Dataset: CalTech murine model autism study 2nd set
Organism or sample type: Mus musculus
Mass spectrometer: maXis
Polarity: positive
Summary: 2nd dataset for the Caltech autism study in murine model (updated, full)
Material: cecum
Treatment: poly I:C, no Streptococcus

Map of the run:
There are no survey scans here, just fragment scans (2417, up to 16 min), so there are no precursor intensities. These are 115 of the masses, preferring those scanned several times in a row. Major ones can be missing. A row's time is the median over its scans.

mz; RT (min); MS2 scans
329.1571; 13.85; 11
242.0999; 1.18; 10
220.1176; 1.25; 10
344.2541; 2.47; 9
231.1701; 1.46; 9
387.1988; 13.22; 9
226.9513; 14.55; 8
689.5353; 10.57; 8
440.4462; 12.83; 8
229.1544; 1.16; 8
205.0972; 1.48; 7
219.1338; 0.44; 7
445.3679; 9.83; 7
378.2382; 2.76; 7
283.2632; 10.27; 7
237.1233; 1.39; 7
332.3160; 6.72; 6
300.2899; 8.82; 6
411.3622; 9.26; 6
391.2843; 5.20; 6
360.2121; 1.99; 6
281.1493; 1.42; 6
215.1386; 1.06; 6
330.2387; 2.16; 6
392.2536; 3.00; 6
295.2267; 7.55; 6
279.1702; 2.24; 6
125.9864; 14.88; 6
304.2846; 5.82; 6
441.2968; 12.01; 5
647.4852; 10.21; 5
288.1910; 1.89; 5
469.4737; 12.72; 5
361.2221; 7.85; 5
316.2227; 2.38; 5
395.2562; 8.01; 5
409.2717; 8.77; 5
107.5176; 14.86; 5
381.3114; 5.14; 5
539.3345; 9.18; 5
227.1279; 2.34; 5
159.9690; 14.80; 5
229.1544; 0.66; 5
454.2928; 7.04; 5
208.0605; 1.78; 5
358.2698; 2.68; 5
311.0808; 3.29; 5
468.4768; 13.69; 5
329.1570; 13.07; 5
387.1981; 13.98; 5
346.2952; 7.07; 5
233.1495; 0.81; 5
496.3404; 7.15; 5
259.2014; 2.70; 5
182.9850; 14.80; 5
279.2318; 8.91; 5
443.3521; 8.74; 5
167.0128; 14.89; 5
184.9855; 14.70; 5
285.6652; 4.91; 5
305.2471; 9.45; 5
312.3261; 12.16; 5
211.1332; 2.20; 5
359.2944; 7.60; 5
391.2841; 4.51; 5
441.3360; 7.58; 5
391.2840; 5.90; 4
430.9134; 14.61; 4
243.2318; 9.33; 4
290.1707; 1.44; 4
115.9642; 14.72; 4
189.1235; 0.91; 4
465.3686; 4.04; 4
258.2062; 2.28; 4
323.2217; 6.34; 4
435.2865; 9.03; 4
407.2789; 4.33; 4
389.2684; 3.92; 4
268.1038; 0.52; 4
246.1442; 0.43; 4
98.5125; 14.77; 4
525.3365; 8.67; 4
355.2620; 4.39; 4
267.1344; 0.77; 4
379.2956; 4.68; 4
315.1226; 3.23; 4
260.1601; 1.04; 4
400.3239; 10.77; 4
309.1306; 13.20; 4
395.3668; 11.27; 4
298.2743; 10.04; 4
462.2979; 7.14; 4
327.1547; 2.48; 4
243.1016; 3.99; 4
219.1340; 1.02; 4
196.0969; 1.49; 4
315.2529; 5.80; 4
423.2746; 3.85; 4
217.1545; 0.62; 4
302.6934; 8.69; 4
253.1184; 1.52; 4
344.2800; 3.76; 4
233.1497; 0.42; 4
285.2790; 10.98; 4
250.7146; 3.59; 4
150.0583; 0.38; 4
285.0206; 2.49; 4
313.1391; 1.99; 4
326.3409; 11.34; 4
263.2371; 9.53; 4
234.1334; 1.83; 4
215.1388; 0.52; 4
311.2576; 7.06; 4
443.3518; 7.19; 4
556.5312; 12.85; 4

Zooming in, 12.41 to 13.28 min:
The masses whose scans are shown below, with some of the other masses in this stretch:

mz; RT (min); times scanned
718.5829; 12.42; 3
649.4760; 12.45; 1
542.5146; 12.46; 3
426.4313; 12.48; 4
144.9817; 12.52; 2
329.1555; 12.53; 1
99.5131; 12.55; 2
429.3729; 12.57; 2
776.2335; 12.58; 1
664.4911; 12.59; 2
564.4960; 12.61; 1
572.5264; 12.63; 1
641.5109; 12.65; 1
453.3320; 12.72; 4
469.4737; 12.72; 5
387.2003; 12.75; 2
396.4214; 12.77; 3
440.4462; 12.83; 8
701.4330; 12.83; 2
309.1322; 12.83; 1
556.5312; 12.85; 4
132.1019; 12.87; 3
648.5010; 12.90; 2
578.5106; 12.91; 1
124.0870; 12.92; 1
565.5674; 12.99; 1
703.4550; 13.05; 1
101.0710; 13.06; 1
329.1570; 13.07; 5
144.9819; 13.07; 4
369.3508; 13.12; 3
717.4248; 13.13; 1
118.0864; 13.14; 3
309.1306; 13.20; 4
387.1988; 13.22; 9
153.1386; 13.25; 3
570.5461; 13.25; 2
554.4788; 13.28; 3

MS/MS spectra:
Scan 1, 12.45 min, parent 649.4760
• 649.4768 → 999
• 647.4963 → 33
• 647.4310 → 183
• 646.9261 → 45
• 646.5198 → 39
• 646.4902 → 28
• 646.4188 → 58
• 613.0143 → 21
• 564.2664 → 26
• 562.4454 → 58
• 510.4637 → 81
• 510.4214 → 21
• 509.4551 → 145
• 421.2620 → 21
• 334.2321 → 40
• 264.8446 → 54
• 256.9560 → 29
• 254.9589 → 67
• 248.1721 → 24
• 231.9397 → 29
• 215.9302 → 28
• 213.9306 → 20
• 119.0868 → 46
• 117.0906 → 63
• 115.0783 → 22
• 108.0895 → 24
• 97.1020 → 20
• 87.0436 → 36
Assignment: Ion formula C35H66N2NaO7+; adduct and structure open. This ion alone may not settle the call.

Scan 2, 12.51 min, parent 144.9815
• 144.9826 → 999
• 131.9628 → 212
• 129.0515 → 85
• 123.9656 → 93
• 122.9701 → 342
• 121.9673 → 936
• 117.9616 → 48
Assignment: Reads as inorganic or metal-containing ion. Confidence 0.80.

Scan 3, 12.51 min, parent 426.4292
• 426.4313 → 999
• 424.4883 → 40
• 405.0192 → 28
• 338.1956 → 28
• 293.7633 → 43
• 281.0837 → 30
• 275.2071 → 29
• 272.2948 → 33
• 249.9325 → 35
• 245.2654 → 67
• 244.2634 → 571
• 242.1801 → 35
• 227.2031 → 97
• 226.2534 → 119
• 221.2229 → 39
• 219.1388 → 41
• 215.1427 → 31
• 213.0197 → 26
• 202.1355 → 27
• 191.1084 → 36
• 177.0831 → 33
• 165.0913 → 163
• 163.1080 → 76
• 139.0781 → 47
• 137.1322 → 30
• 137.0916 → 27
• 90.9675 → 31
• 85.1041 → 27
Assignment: Tentative formulas, best first: C27H56NO2+ 0.33. Small ions: 165.0913 C10H13O2+, 163.1080 C6H15N2O3+, 137.1322 C10H17+.

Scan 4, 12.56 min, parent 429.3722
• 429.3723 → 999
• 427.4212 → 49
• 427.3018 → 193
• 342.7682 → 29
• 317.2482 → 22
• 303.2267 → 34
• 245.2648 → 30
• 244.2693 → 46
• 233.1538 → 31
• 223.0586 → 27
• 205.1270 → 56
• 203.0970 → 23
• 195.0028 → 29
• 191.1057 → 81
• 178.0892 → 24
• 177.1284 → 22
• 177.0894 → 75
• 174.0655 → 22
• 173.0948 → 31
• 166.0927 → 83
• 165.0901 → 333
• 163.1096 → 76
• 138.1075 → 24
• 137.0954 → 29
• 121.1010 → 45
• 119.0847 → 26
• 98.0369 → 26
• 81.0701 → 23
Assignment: Ion formula C29H49O2+; adduct and structure open.

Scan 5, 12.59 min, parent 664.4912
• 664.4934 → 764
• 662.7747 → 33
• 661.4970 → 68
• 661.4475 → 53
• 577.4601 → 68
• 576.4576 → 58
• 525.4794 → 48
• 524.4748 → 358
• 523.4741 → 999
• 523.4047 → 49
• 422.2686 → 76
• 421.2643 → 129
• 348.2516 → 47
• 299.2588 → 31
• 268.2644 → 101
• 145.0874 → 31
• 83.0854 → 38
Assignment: Level 3: PE 30:0 | C35H70NO8P | [M+H]+.
Fragment ions:
268.2644 C17H34NO+
577.4601 C32H66O6P+ loss of C3H5NO2
664.4934 C35H71NO8P+ (precursor)

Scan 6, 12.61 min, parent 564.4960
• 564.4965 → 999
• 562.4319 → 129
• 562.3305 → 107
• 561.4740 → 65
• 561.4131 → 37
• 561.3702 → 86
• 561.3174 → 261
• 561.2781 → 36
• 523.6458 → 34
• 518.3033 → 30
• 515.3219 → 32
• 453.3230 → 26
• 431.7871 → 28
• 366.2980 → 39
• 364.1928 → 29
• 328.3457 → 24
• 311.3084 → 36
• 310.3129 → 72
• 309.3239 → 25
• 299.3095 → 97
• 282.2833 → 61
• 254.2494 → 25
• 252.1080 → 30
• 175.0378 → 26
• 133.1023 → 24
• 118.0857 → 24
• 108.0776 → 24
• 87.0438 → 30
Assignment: Tentative composition C33H67NNaO4+. This ion alone may not settle the call.

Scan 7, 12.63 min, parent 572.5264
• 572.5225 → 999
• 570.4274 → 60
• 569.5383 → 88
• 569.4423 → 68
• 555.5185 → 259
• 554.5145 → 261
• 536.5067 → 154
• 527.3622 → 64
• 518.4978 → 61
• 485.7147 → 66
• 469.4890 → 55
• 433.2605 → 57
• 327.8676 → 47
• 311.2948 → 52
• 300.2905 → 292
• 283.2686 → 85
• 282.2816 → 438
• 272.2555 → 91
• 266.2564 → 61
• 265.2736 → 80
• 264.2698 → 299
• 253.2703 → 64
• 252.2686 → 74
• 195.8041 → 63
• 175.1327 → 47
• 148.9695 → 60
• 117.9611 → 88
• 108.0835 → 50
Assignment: Ion formula C34H70NO5+; adduct and structure open. A better scan would help confirm this.

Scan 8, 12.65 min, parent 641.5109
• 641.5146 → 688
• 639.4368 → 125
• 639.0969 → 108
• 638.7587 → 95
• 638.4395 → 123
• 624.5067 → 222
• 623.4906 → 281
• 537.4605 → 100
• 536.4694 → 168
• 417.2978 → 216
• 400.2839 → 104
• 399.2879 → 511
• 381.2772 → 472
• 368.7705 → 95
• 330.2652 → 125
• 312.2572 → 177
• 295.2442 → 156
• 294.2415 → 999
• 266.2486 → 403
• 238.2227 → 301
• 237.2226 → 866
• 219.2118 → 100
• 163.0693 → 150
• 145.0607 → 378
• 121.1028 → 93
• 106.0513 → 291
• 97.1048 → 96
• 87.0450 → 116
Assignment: Small ions: 145.0607 C5H9N2O3+.

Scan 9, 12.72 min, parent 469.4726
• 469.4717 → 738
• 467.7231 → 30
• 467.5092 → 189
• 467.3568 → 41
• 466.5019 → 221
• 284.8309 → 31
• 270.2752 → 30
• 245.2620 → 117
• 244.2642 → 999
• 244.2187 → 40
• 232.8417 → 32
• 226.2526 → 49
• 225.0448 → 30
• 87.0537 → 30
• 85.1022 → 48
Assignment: Tentative composition C29H61N2O2+. Confidence 0.57.
Fragment ions:
226.2526 C15H32N+
244.2642 C15H34NO+
469.4717 C29H61N2O2+ (precursor)

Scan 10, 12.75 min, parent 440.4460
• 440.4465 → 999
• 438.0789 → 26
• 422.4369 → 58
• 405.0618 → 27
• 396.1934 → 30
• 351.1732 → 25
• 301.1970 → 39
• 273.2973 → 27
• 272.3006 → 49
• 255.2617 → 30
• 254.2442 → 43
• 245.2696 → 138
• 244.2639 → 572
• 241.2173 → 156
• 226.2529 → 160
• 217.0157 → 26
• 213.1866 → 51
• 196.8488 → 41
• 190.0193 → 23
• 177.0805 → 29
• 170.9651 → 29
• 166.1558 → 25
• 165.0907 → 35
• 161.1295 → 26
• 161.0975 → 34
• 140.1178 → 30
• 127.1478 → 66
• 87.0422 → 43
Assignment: Ion formula C28H58NO2+; adduct and structure open. Confidence 0.96.
Fragment ions:
127.1478 C9H19+
226.2529 C15H32N+
244.2639 C15H34NO+
422.4369 C28H56NO+ loss of H2O
440.4465 C28H58NO2+ (precursor)

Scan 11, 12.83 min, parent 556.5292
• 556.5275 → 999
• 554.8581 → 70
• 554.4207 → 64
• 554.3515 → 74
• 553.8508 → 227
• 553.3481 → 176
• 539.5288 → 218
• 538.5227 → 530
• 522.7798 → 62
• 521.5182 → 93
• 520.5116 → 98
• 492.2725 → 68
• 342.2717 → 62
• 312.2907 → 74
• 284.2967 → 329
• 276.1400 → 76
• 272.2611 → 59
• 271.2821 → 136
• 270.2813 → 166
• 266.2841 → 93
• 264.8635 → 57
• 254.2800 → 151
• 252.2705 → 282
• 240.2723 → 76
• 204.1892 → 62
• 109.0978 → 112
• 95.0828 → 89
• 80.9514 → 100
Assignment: Ion formula C34H70NO4+; adduct and structure open.

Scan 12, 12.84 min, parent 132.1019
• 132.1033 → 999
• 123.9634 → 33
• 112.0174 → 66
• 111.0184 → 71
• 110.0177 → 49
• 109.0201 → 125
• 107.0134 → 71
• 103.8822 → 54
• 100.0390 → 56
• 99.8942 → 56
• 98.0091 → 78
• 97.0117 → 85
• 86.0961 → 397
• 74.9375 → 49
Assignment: Likely formula C6H13NO2 ([M+H]+, ion C6H14NO2+).

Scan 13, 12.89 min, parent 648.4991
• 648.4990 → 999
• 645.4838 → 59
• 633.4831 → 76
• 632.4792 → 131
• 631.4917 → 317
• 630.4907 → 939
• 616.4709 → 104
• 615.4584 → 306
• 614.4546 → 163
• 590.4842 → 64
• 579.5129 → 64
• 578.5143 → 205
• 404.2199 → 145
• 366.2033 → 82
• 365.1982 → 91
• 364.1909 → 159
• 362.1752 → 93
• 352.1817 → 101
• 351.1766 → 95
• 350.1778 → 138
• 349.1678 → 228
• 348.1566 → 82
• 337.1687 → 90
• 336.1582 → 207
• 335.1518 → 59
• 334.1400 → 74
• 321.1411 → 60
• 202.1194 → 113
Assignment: Tentative composition C42H66NO4+.

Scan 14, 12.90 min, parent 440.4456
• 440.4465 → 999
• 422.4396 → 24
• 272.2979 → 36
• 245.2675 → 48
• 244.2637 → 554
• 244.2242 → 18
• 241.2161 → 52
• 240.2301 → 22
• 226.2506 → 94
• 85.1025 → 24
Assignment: Tentative composition C28H58NO2+. A better scan would help confirm this. Confidence 0.79.
Fragment ions:
241.2161 C15H29O2+
244.2637 C15H34NO+
440.4465 C28H58NO2+ (precursor)

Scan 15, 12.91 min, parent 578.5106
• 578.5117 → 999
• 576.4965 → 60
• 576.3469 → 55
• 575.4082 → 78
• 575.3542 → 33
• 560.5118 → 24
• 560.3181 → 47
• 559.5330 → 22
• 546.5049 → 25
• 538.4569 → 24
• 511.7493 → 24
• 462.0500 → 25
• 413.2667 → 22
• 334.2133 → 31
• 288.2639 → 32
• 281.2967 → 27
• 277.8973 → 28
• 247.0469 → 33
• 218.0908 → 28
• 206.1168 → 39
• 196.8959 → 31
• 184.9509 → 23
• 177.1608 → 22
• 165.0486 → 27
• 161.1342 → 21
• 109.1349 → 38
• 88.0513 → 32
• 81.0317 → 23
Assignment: Tentative composition C34H69NNaO4+. This ion alone may not settle the call.

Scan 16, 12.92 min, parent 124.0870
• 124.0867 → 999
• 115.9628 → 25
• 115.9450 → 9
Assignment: Tentative composition C6H10N3+.

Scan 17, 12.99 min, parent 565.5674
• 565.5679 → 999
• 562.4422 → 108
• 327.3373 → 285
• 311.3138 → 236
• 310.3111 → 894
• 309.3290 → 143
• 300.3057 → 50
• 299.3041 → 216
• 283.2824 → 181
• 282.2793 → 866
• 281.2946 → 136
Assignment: [M+H]+ of C36H72N2O2; probably N-[2-(hexadecanoylamino)ethyl]octadecanamide, CCCCCCCCCCCCCCCCCC(=O)NCCNC(=O)CCCCCCCCCCCCCCC or a near isomer. Confidence 0.74. Likely class: Fatty Acyls. A better scan would help confirm this.
Fragment ions:
281.2946 C18H37N2+
282.2793 C18H36NO+
310.3111 C20H40NO+
327.3373 C20H43N2O+
565.5679 C36H73N2O2+ (precursor)

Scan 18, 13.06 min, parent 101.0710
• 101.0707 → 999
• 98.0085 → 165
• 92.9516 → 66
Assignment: Tentative composition C4H9N2O+.

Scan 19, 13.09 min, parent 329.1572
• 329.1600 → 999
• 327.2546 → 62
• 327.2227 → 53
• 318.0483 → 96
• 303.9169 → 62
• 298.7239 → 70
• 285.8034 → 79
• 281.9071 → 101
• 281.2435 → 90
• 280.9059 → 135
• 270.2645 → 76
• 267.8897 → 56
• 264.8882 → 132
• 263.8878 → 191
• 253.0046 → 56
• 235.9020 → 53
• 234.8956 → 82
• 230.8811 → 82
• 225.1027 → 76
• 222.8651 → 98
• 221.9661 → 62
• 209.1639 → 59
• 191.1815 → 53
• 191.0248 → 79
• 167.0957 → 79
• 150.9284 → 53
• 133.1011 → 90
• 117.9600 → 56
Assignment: Small ions: 133.1011 C10H13+.

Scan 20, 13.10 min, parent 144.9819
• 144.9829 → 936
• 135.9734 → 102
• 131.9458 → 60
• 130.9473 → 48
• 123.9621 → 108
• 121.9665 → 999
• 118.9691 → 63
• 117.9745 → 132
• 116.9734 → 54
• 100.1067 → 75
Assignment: Reads as inorganic or metal-containing ion. Confidence 0.80.

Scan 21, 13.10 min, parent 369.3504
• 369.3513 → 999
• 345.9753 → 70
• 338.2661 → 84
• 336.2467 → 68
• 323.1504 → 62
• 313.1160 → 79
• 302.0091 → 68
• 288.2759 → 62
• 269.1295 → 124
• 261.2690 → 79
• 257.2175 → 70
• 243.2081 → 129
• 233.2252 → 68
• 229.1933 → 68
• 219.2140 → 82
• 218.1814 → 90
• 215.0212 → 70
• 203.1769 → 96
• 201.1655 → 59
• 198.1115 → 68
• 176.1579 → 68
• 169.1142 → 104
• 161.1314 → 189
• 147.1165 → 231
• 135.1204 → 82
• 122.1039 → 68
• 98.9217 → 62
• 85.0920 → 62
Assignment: Ion formula C27H45+; adduct and structure open. A better scan would help confirm this.

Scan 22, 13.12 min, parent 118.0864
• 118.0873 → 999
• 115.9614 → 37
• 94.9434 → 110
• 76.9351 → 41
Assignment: Tentative composition C5H12NO2+.

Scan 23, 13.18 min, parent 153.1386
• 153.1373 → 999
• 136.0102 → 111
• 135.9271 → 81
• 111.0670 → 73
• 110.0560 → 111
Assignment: Tentative composition C9H17N2+.

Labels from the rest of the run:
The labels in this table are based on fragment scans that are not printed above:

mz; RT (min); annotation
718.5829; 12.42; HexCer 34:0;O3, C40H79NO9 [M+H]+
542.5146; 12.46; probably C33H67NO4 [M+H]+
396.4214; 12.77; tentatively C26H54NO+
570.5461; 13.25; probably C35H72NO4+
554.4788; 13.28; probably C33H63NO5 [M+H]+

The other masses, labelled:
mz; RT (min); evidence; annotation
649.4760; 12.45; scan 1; probably C35H66N2NaO7+
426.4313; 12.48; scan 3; unknown
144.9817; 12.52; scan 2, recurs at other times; probably an inorganic or metal-containing ion (perhaps background, or a peak's tail)
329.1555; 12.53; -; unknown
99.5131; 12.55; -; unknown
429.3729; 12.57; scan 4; probably C29H49O2+
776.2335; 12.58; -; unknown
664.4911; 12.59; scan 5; PE 30:0, C35H70NO8P [M+H]+
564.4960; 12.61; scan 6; tentatively C33H67NNaO4+
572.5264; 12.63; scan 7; probably C34H70NO5+
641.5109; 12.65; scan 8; unknown
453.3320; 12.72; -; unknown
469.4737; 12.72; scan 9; tentatively C29H61N2O2+
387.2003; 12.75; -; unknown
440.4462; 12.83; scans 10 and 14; C28H58NO2+
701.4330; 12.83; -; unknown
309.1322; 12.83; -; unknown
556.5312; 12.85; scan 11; probably C34H70NO4+
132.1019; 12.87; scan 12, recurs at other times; probably C6H13NO2 [M+H]+ (perhaps background, or a peak's tail)
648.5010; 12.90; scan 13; tentatively C42H66NO4+
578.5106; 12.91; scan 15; tentatively C34H69NNaO4+
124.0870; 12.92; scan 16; tentatively C6H10N3+
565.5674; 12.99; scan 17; likely N-[2-(hexadecanoylamino)ethyl]octadecanamide or an isomer, C36H72N2O2 [M+H]+, usually a lab contaminant
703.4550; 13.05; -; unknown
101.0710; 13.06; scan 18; tentatively C4H9N2O+
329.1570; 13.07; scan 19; unknown
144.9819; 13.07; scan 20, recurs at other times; probably an inorganic or metal-containing ion (perhaps background, or a peak's tail)
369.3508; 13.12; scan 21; probably C27H45+
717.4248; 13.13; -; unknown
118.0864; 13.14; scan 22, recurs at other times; tentatively C5H12NO2+ (perhaps background, or a peak's tail)
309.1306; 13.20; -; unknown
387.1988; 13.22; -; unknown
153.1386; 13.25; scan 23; tentatively C9H17N2+